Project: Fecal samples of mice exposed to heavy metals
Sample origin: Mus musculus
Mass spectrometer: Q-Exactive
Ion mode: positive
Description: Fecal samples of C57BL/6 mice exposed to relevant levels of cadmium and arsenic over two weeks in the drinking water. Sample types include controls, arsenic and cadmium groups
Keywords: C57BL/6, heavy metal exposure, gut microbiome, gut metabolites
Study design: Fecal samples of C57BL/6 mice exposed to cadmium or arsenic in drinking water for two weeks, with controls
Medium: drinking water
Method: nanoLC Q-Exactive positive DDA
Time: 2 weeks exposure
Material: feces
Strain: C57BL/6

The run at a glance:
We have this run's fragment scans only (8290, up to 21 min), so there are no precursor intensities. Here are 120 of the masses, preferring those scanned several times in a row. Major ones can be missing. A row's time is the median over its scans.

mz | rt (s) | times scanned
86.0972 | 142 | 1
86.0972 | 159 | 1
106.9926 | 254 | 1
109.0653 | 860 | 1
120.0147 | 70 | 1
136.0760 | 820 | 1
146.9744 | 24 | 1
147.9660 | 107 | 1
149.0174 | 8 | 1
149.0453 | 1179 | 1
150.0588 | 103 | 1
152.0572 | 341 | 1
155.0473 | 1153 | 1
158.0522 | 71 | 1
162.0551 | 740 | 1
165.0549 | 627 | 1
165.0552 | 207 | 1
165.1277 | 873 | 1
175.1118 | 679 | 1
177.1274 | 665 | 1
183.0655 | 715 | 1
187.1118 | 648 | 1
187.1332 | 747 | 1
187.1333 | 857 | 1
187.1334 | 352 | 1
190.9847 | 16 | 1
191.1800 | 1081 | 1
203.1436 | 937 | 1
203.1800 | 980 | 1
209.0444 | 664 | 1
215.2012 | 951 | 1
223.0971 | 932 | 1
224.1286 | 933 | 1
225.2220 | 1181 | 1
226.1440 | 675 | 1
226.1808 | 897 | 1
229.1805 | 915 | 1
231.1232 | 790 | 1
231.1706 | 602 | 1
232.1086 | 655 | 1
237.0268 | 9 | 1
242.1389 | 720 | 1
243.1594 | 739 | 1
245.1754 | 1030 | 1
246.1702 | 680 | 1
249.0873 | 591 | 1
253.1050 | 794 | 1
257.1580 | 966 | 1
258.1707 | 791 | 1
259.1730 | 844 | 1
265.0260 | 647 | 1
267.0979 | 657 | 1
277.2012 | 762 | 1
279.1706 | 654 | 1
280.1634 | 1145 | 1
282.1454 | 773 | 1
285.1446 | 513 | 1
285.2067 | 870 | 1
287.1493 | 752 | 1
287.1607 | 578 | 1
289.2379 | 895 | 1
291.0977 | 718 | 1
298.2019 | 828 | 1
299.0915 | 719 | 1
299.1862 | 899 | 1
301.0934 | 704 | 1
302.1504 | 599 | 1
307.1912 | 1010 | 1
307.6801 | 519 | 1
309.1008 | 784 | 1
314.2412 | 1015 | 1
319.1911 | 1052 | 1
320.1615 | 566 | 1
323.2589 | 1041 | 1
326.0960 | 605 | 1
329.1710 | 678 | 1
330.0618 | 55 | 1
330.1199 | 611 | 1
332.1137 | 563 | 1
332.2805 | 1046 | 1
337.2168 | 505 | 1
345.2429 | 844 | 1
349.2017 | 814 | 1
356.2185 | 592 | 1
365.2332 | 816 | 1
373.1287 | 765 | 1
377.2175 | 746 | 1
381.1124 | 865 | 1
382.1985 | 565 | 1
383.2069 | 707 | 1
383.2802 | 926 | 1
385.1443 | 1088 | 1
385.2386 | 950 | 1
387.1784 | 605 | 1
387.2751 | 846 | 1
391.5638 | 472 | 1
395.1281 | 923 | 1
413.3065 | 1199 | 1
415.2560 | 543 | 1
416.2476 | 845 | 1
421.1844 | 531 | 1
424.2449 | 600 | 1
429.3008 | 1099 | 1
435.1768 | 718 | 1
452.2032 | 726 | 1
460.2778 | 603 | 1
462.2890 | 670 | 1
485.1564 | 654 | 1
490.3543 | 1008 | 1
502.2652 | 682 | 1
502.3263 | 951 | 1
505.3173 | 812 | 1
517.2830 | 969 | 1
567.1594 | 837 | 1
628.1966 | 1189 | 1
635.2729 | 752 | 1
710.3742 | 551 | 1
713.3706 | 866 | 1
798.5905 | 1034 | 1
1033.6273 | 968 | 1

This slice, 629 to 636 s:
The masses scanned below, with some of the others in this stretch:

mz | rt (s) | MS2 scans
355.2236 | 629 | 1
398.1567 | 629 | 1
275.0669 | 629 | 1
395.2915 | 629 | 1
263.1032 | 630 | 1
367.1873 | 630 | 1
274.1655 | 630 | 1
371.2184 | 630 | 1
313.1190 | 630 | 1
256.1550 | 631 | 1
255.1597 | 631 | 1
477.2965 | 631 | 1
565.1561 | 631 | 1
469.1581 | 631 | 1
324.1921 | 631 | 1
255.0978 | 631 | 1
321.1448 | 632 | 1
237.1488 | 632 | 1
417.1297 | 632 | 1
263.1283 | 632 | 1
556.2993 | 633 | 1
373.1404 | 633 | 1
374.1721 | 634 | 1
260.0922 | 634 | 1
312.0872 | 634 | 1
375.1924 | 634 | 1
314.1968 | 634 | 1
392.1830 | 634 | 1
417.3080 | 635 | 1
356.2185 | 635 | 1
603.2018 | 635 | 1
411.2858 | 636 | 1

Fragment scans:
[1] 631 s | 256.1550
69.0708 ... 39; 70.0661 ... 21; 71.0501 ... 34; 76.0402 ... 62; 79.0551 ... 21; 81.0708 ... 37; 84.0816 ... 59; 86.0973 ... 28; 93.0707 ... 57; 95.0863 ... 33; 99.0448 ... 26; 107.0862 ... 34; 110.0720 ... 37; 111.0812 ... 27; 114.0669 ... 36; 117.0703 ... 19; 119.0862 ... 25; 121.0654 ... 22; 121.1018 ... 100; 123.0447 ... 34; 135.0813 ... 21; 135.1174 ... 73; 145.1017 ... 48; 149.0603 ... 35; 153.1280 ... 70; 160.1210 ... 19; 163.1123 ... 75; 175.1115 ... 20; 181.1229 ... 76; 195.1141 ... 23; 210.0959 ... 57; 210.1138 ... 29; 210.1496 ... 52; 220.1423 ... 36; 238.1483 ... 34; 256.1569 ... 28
The ion is C13H22NO4+. Class: Carboxylic acids and derivatives.
Assigned peaks:
m/z 256.1569 C13H22NO4+ precursor
m/z 210.1496 C12H20NO2+ (CH2O2 lost)
m/z 210.1138 C11H16NO3+ (C2H6O lost)
m/z 181.1229 C11H17O2+ (C2H5NO2 lost)
m/z 163.1123 C11H15O+ (C2H7NO3 lost)
m/z 153.1280 C10H17O+
m/z 145.1017 C11H13+
m/z 135.1174 C10H15+
m/z 135.0813 C9H11O+
m/z 123.0447 C7H7O2+
m/z 121.1018 C9H13+
m/z 121.0654 C8H9O+
m/z 119.0862 C9H11+
m/z 117.0703 C9H9+
m/z 111.0812 C7H11O+
m/z 107.0862 C8H11+
m/z 99.0448 C5H7O2+
m/z 95.0863 C7H11+
m/z 93.0707 C7H9+
m/z 86.0973 C5H12N+
m/z 84.0816 C5H10N+
m/z 81.0708 C6H9+
m/z 79.0551 C6H7+
m/z 76.0402 C2H6NO2+
m/z 71.0501 C4H7O+
m/z 70.0661 C4H8N+
m/z 69.0708 C5H9+

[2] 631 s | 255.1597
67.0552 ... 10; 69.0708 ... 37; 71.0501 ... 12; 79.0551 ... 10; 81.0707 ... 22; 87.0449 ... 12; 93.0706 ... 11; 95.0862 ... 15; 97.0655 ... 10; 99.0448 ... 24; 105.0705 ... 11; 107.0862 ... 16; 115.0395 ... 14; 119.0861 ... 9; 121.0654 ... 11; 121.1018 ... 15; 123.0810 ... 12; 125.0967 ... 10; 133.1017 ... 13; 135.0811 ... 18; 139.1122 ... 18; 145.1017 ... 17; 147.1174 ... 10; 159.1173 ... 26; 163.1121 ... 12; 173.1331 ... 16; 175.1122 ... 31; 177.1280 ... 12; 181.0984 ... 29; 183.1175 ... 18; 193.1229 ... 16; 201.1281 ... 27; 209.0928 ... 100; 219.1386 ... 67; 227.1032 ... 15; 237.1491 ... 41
The ion is C14H23O4+.
Assigned peaks:
m/z 237.1491 C14H21O3+ (H2O lost)
m/z 219.1386 C14H19O2+ (2 H2O lost)
m/z 201.1281 C14H17O+ (3 H2O lost)
m/z 193.1229 C12H17O2+ (C2H6O2 lost)
m/z 183.1175 C14H15+
m/z 177.1280 C12H17O+ (C2H6O3 lost)
m/z 175.1122 C12H15O+
m/z 173.1331 C13H17+
m/z 163.1121 C11H15O+ (C3H8O3 lost)
m/z 159.1173 C12H15+
m/z 147.1174 C11H15+
m/z 145.1017 C11H13+
m/z 139.1122 C9H15O+
m/z 135.0811 C9H11O+
m/z 133.1017 C10H13+
m/z 125.0967 C8H13O+
m/z 123.0810 C8H11O+
m/z 121.1018 C9H13+
m/z 121.0654 C8H9O+
m/z 119.0861 C9H11+
m/z 115.0395 C5H7O3+
m/z 107.0862 C8H11+
m/z 105.0705 C8H9+
m/z 99.0448 C5H7O2+
m/z 97.0655 C6H9O+
m/z 95.0862 C7H11+
m/z 93.0706 C7H9+
m/z 87.0449 C4H7O2+
m/z 81.0707 C6H9+
m/z 79.0551 C6H7+
m/z 71.0501 C4H7O+
m/z 69.0708 C5H9+
m/z 67.0552 C5H7+

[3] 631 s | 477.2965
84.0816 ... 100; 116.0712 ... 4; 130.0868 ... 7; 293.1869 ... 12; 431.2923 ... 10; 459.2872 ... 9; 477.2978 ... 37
The ion is C26H41N2O6+.
Ranked candidates:
0.08 CCCCCC(O)C=CC1=C(CC=CCCCC(=O)O)C(C)(O)N(CCCCC(N)C(=O)O)C1=O as [M+H-H2O]+
0.04 CCCCCC(=O)C=CC1=C(CC=CCCCC(=O)O)C(C)N(CCCCC(N)C(=O)O)C1=O as [M+H]+ (in silico)
0.88 other
Assigned peaks:
m/z 477.2978 C26H41N2O6+ precursor
m/z 459.2872 C26H39N2O5+ (H2O lost)
m/z 431.2923 C25H39N2O4+ (CH2O2 lost)
m/z 293.1869 C16H25N2O3+
m/z 130.0868 C6H12NO2+
m/z 116.0712 C5H10NO2+
m/z 84.0816 C5H10N+

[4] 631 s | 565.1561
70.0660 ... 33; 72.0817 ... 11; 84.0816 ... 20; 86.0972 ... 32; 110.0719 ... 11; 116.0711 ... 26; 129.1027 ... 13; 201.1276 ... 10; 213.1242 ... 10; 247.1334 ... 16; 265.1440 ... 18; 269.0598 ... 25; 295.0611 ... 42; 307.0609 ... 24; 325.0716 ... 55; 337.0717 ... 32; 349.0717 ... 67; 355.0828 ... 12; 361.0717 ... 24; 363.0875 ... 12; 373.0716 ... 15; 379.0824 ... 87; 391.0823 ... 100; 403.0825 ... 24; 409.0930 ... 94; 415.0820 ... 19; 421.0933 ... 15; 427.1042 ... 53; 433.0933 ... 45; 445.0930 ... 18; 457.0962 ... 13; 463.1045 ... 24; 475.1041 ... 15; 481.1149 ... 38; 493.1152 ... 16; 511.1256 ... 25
Mass differences fit 3 H2O to 511.1256. Low-mass fragments fit 116.0711 C5H10NO2+, 110.0719 C5H8N3+, 86.0972 C5H12N+, 84.0816 C5H10N+, 72.0817 C4H10N+, 70.0660 C4H8N+. Often a marker: 86.0972 (leucine or isoleucine immonium), 84.0816 (lysine or pipecolate immonium), 70.0660 (proline immonium); isomers are possible.

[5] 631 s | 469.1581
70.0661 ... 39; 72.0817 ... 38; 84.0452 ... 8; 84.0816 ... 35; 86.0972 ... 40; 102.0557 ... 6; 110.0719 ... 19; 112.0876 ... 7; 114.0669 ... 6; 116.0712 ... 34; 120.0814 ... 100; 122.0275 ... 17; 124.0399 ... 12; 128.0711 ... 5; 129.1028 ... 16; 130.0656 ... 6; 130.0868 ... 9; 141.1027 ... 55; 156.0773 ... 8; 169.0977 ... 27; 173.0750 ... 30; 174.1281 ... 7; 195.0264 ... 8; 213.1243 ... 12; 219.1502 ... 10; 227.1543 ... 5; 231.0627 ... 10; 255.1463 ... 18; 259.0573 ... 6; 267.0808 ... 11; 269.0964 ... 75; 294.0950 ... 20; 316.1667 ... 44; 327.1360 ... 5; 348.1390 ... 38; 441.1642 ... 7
Likely formula C20H28N4O5S2 ([M+H]+, ion C20H29N4O5S2+).
Ranked candidates for C20H28N4O5S2 [M+H]+:
0.13 CC(C)C1NC(=O)C(N)CSSCC(C(=O)O)NC(=O)C(Cc2ccccc2)NC1=O (in silico)
0.87 other
Assigned peaks:
m/z 441.1642 C19H29N4O4S2+ (CO lost)
m/z 348.1390 C17H22N3O3S+
m/z 327.1360 C18H19N2O4+
m/z 316.1667 C17H22N3O3+
m/z 269.0964 C12H17N2O3S+
m/z 267.0808 C12H15N2O3S+
m/z 259.0573 C10H15N2O2S2+
m/z 255.1463 C11H19N4O3+
m/z 231.0627 C9H15N2OS2+
m/z 219.1502 C13H19N2O+
m/z 213.1243 C10H17N2O3+
m/z 195.0264 C5H11N2O2S2+
m/z 174.1281 C12H16N+
m/z 173.0750 C7H13N2OS+
m/z 169.0977 C8H13N2O2+
m/z 156.0773 C6H10N3O2+
m/z 141.1027 C7H13N2O+
m/z 130.0868 C6H12NO2+
m/z 130.0656 C9H8N+
m/z 129.1028 C6H13N2O+
m/z 128.0711 C6H10NO2+
m/z 124.0399 C6H6NO2+
m/z 122.0275 C3H8NO2S+
m/z 120.0814 C8H10N+
m/z 116.0712 C5H10NO2+
m/z 114.0669 C4H8N3O+
m/z 112.0876 C5H10N3+
m/z 110.0719 C5H8N3+
m/z 102.0557 C4H8NO2+
m/z 86.0972 C5H12N+
m/z 84.0816 C5H10N+
m/z 84.0452 C4H6NO+
m/z 72.0817 C4H10N+
m/z 70.0661 C4H8N+

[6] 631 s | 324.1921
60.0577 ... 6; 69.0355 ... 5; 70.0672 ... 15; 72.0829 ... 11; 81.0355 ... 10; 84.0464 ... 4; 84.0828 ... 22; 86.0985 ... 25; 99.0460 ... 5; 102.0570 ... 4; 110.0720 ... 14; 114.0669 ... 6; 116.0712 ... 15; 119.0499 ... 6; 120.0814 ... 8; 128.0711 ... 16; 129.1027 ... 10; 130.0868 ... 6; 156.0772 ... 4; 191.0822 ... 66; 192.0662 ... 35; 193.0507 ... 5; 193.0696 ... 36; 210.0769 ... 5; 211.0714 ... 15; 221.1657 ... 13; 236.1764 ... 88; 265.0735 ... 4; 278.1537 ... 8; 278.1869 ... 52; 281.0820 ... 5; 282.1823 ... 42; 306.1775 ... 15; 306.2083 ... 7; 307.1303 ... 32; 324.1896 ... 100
Mass differences fit C2H2O to 282.1823, CH2O2 to 278.1869. Formula candidates: C16H26N3O4+, score 0.68. Top candidate: [M+H]+ of C16H25N3O4. Under C16H26N3O4+: assigned ions: 282.1823 C14H24N3O3+, 278.1869 C15H24N3O2+, 236.1764 C13H22N3O+, 221.1657 C13H21N2O+, 210.0769 C10H12NO4+, 193.0507 C10H9O4+, 192.0662 C10H10NO3+, 191.0822 C10H11N2O2+, 156.0772 C6H10N3O2+, 130.0868 C6H12NO2+, 129.1027 C6H13N2O+, 128.0711 C6H10NO2+, 120.0814 C8H10N+, 119.0499 C8H7O+, 116.0712 C5H10NO2+, 114.0669 C4H8N3O+, 110.0720 C5H8N3+.

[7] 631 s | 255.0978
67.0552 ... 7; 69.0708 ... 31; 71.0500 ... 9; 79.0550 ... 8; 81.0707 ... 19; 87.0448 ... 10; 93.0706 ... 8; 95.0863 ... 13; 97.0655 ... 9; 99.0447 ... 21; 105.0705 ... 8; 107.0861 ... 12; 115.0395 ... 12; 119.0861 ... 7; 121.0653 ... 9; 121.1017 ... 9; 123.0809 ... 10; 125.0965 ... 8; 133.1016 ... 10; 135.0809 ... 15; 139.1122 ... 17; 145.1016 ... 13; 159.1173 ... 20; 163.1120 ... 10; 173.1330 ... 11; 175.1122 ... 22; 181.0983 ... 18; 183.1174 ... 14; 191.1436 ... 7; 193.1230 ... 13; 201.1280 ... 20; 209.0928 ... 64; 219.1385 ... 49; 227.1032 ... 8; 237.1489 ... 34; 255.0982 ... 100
Best ion formula, uncertain: C11H15N2O5+.
Assigned peaks:
m/z 255.0982 C11H15N2O5+ precursor
m/z 227.1032 C10H15N2O4+ (CO lost)
m/z 209.0928 C10H13N2O3+ (CH2O2 lost)
m/z 181.0983 C9H13N2O2+ (C2H2O3 lost)
m/z 139.1122 C9H15O+
m/z 135.0809 C9H11O+
m/z 133.1016 C10H13+
m/z 125.0965 C8H13O+
m/z 123.0809 C8H11O+
m/z 121.1017 C9H13+
m/z 121.0653 C8H9O+
m/z 119.0861 C9H11+
m/z 115.0395 C5H7O3+
m/z 107.0861 C8H11+
m/z 105.0705 C8H9+
m/z 99.0447 C5H7O2+
m/z 97.0655 C6H9O+
m/z 95.0863 C7H11+
m/z 93.0706 C7H9+
m/z 87.0448 C4H7O2+
m/z 81.0707 C6H9+
m/z 79.0550 C6H7+
m/z 71.0500 C4H7O+
m/z 69.0708 C5H9+
m/z 67.0552 C5H7+

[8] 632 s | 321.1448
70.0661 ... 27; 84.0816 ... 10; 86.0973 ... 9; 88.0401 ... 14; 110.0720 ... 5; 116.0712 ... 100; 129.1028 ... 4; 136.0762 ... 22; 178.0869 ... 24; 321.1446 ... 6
Likely formula C16H20N2O5 ([M+H]+, ion C16H21N2O5+). Class: Carboxylic acids and derivatives.
Ranked candidates for C16H20N2O5 [M+H]+:
0.20 CC(=O)NC(Cc1ccc(O)cc1)C(=O)N1CCCC1C(=O)O (in silico)
0.80 other
Assigned peaks:
m/z 321.1446 C16H21N2O5+ precursor
m/z 178.0869 C10H12NO2+
m/z 136.0762 C8H10NO+
m/z 129.1028 C6H13N2O+
m/z 116.0712 C5H10NO2+
m/z 88.0401 C3H6NO2+
m/z 86.0973 C5H12N+
m/z 84.0816 C5H10N+
m/z 70.0661 C4H8N+

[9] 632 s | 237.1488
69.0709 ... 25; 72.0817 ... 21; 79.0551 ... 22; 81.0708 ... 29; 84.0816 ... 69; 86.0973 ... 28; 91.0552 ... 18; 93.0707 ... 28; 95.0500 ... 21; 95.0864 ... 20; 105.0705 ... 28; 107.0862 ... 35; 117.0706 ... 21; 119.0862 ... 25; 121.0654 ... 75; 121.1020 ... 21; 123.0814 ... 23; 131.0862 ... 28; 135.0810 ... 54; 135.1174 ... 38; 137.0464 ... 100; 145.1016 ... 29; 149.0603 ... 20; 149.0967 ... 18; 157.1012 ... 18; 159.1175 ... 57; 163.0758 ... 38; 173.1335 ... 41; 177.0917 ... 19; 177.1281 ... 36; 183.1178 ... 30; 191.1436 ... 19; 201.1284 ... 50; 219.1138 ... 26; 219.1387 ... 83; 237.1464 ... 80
Mass differences fit H2O to 219.1387, 2 H2O to 201.1284, C2H4O2 to 177.1281, CH2O2 + H2O to 173.1335. Low-mass fragments fit 173.1335 C13H17+, 159.1175 C12H15+, 145.1016 C11H13+, 135.1174 C10H15+, 131.0862 C10H11+, 123.0814 C8H11O+, 121.1020 C9H13+, 121.0654 C8H9O+, 119.0862 C9H11+, 117.0706 C9H9+, 107.0862 C8H11+, 105.0705 C8H9+, 95.0864 C7H11+, 95.0500 C6H7O+, 93.0707 C7H9+, 91.0552 C7H7+, 86.0973 C5H12N+, 84.0816 C5H10N+, 81.0708 C6H9+, 79.0551 C6H7+, 72.0817 C4H10N+, 69.0709 C5H9+. Often a marker: 91.0552 (benzyl or tropylium), 86.0973 (leucine or isoleucine immonium), 84.0816 (lysine or pipecolate immonium); isomers are possible.

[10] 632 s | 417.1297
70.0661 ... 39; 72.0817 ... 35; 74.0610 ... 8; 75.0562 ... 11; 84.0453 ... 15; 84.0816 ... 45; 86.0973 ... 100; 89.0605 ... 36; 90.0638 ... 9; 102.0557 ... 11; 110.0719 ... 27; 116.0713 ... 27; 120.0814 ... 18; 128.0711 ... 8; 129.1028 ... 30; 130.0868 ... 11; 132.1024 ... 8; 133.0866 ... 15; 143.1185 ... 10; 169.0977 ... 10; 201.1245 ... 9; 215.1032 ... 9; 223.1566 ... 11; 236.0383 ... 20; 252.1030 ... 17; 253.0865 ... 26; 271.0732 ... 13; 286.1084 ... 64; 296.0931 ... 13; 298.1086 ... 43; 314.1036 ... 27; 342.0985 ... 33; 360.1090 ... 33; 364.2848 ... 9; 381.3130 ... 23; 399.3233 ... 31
Mass differences fit C2H5NO2 to 342.0985, C6H10O4 to 271.0732. Formula candidates: C20H21N2O8+, score 0.50. Top candidate: [M+H]+ of C20H20N2O8. Under C20H21N2O8+: assigned product ions: 360.1090 C18H18NO7+, 342.0985 C18H16NO6+, 314.1036 C17H16NO5+, 298.1086 C17H16NO4+, 296.0931 C17H14NO4+, 286.1084 C16H16NO4+, 271.0732 C14H11N2O4+, 253.0865 C16H13O3+, 252.1030 C16H14NO2+, 215.1032 C9H15N2O4+, 169.0977 C8H13N2O2+, 133.0866 C6H13O3+, 132.1024 C6H14NO2+, 130.0868 C6H12NO2+, 129.1028 C6H13N2O+, 128.0711 C6H10NO2+, 120.0814 C8H10N+, 116.0713 C5H10NO2+, 102.0557 C4H8NO2+, 89.0605 C4H9O2+, 86.0973 C5H12N+, 84.0816 C5H10N+, 84.0453 C4H6NO+, 75.0562 C2H7N2O+, 74.0610 C3H8NO+, 72.0817 C4H10N+, 70.0661 C4H8N+.

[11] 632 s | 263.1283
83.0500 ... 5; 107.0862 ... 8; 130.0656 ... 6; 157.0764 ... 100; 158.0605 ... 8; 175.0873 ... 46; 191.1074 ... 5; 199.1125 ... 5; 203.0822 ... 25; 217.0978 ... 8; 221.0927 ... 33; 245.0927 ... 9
Best ion formula, uncertain: C15H19O4+. This ion alone may not settle the call. Some main peaks are unassigned, so the spectrum may be mixed.

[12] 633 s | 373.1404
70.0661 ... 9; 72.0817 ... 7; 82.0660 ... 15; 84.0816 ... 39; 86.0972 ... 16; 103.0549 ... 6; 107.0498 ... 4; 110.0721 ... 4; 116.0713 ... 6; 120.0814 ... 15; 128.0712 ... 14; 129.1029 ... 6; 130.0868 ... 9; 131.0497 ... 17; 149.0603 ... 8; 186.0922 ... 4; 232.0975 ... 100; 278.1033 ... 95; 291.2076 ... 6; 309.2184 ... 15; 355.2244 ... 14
Formula candidates: C19H21N2O6+, score 0.55. Top candidate: [M+H]+ of C19H20N2O6. Under C19H21N2O6+: assigned product ions: 278.1033 C14H16NO5+, 232.0975 C13H14NO3+, 186.0922 C12H12NO+, 149.0603 C9H9O2+, 131.0497 C9H7O+, 130.0868 C6H12NO2+, 129.1029 C6H13N2O+, 128.0712 C6H10NO2+, 120.0814 C8H10N+, 116.0713 C5H10NO2+, 107.0498 C7H7O+, 103.0549 C8H7+, 86.0972 C5H12N+, 84.0816 C5H10N+, 82.0660 C5H8N+, 72.0817 C4H10N+, 70.0661 C4H8N+.

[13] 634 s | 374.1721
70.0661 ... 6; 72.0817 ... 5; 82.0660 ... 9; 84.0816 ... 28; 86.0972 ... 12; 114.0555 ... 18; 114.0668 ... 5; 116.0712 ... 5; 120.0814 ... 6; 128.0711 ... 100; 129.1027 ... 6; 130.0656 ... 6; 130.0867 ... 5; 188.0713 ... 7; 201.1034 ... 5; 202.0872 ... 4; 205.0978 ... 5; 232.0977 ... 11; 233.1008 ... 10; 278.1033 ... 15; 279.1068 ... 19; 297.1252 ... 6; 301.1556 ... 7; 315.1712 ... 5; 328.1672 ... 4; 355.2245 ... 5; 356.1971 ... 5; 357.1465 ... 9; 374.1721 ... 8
Likely formula C19H23N3O5 ([M+H]+, ion C19H24N3O5+). Class: Carboxylic acids and derivatives.
Assigned peaks:
m/z 374.1721 C19H24N3O5+ precursor
m/z 357.1465 C19H21N2O5+ (NH3 lost)
m/z 328.1672 C18H22N3O3+ (CH2O2 lost)
m/z 315.1712 C18H23N2O3+ (CHNO2 lost)
m/z 301.1556 C17H21N2O3+ (C2H3NO2 lost)
m/z 297.1252 C17H17N2O3+ (C2H7NO2 lost)
m/z 278.1033 C14H16NO5+ (C5H8N2 lost)
m/z 232.0977 C13H14NO3+
m/z 205.0978 C11H13N2O2+
m/z 202.0872 C12H12NO2+
m/z 201.1034 C12H13N2O+
m/z 188.0713 C11H10NO2+
m/z 130.0867 C6H12NO2+
m/z 130.0656 C9H8N+
m/z 129.1027 C6H13N2O+
m/z 128.0711 C6H10NO2+
m/z 120.0814 C8H10N+
m/z 116.0712 C5H10NO2+
m/z 114.0668 C4H8N3O+
m/z 114.0555 C5H8NO2+
m/z 86.0972 C5H12N+
m/z 84.0816 C5H10N+
m/z 82.0660 C5H8N+
m/z 72.0817 C4H10N+
m/z 70.0661 C4H8N+

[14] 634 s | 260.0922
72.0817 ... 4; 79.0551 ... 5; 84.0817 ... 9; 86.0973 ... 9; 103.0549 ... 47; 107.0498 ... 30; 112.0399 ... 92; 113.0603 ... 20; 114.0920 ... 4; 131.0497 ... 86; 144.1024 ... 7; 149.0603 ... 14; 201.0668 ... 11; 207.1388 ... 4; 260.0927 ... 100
Best ion formula, uncertain: C14H14NO4+. This ion alone may not settle the call.
Assigned peaks:
m/z 260.0927 C14H14NO4+ precursor
m/z 149.0603 C9H9O2+
m/z 131.0497 C9H7O+
m/z 113.0603 C6H9O2+
m/z 112.0399 C5H6NO2+
m/z 107.0498 C7H7O+
m/z 103.0549 C8H7+
m/z 79.0551 C6H7+

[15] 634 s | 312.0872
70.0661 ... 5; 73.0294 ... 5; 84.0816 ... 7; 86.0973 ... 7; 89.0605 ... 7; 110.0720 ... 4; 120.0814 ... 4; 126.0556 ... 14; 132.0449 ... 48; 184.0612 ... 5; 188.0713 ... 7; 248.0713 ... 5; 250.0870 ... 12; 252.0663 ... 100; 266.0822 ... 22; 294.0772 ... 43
The ion is C17H14NO5+.
Assigned peaks:
m/z 294.0772 C17H12NO4+ (H2O lost)
m/z 266.0822 C16H12NO3+ (CH2O2 lost)
m/z 252.0663 C15H10NO3+ (C2H4O2 lost)
m/z 250.0870 C16H12NO2+ (CH2O3 lost)
m/z 248.0713 C16H10NO2+ (CH2O2 + H2O lost)
m/z 188.0713 C11H10NO2+
m/z 132.0449 C8H6NO+
m/z 126.0556 C6H8NO2+
m/z 73.0294 C3H5O2+

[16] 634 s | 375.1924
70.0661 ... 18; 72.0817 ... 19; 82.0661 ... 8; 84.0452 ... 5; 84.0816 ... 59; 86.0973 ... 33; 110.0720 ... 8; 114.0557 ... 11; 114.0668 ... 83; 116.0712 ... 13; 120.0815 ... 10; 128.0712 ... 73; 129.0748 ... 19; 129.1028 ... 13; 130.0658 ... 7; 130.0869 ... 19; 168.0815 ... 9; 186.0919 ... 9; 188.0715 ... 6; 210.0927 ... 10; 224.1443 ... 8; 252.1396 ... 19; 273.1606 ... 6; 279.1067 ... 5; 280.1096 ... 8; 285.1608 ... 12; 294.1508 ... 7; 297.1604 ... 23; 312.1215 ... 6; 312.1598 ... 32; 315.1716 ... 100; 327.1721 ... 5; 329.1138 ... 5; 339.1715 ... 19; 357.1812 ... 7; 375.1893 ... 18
Likely formula C20H26N2O5 ([M+H]+, ion C20H27N2O5+).
Assigned peaks:
m/z 375.1893 C20H27N2O5+ precursor
m/z 357.1812 C20H25N2O4+ (H2O lost)
m/z 339.1715 C20H23N2O3+ (2 H2O lost)
m/z 327.1721 C19H23N2O3+ (CH4O2 lost)
m/z 315.1716 C18H23N2O3+ (C2H4O2 lost)
m/z 312.1598 C19H22NO3+ (CH5NO2 lost)
m/z 297.1604 C18H21N2O2+ (C2H6O3 lost)
m/z 294.1508 C19H20NO2+
m/z 285.1608 C17H21N2O2+ (C3H6O3 lost)
m/z 273.1606 C16H21N2O2+
m/z 252.1396 C17H18NO+
m/z 224.1443 C16H18N+
m/z 210.0927 C14H12NO+
m/z 188.0715 C11H10NO2+
m/z 186.0919 C12H12NO+
m/z 168.0815 C12H10N+
m/z 130.0869 C6H12NO2+
m/z 130.0658 C9H8N+
m/z 129.1028 C6H13N2O+
m/z 128.0712 C6H10NO2+
m/z 120.0815 C8H10N+
m/z 114.0557 C5H8NO2+
m/z 86.0973 C5H12N+
m/z 84.0816 C5H10N+
m/z 84.0452 C4H6NO+
m/z 82.0661 C5H8N+
m/z 72.0817 C4H10N+
m/z 70.0661 C4H8N+

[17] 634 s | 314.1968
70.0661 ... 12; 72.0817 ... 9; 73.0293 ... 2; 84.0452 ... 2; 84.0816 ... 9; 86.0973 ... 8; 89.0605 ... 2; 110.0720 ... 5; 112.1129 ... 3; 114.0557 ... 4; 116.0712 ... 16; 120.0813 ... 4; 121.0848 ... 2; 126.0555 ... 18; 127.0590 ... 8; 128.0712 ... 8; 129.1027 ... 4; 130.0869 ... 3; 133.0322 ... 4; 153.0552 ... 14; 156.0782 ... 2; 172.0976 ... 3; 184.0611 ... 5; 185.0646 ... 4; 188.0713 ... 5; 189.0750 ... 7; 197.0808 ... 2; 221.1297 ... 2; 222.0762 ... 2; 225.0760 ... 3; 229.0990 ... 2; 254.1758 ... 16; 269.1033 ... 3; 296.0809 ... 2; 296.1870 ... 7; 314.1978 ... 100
Likely formula C16H27NO5 ([M+H]+, ion C16H28NO5+). Class: Carboxylic acids and derivatives.
Assigned peaks:
m/z 314.1978 C16H28NO5+ precursor
m/z 296.1870 C16H26NO4+ (H2O lost)
m/z 254.1758 C14H24NO3+ (C2H4O2 lost)
m/z 184.0611 C8H10NO4+
m/z 172.0976 C8H14NO3+
m/z 153.0552 C8H9O3+
m/z 130.0869 C6H12NO2+
m/z 128.0712 C6H10NO2+
m/z 126.0555 C6H8NO2+
m/z 120.0813 C8H10N+
m/z 116.0712 C5H10NO2+
m/z 114.0557 C5H8NO2+
m/z 112.1129 C7H14N+
m/z 89.0605 C4H9O2+
m/z 86.0973 C5H12N+
m/z 84.0816 C5H10N+
m/z 84.0452 C4H6NO+
m/z 73.0293 C3H5O2+
m/z 72.0817 C4H10N+
m/z 70.0661 C4H8N+

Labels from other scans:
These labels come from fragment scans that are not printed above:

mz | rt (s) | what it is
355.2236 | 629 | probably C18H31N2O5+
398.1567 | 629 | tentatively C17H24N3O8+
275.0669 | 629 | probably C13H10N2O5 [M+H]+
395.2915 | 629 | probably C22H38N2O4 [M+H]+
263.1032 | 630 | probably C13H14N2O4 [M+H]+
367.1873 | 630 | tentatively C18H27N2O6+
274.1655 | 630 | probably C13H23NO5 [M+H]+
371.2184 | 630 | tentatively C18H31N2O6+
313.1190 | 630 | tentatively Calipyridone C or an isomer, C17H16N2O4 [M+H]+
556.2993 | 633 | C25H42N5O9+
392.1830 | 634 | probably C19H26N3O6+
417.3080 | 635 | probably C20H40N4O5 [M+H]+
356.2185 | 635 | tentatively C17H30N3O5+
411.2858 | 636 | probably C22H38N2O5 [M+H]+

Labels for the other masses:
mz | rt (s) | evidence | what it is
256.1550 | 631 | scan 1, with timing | probably [M+H-H2O]+ of the molecule that gives 274.1655 (C13H23NO5)
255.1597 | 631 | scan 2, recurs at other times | C14H23O4+ (perhaps background, or a peak's tail)
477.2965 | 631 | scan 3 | C26H41N2O6+
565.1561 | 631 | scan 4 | not assigned
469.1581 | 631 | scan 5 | probably C20H28N4O5S2 [M+H]+
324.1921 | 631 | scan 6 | not assigned
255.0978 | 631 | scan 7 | tentatively C11H15N2O5+
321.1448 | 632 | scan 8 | probably C16H20N2O5 [M+H]+
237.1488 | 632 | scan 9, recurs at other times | not assigned (perhaps background, or a peak's tail)
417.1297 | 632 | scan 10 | not assigned
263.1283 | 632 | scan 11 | tentatively C15H19O4+ (the spectrum may be mixed)
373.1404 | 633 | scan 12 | not assigned
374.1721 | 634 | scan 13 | probably C19H23N3O5 [M+H]+
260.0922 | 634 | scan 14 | tentatively C14H14NO4+
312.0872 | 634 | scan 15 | C17H14NO5+
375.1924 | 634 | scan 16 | probably C20H26N2O5 [M+H]+
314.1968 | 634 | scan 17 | probably C16H27NO5 [M+H]+
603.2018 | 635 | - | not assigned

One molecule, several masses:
- At 630 s, 2 masses probably come from one molecule, C13H23NO5: 274.1655 [M+H]+ and 256.1550 [M+H-H2O]+.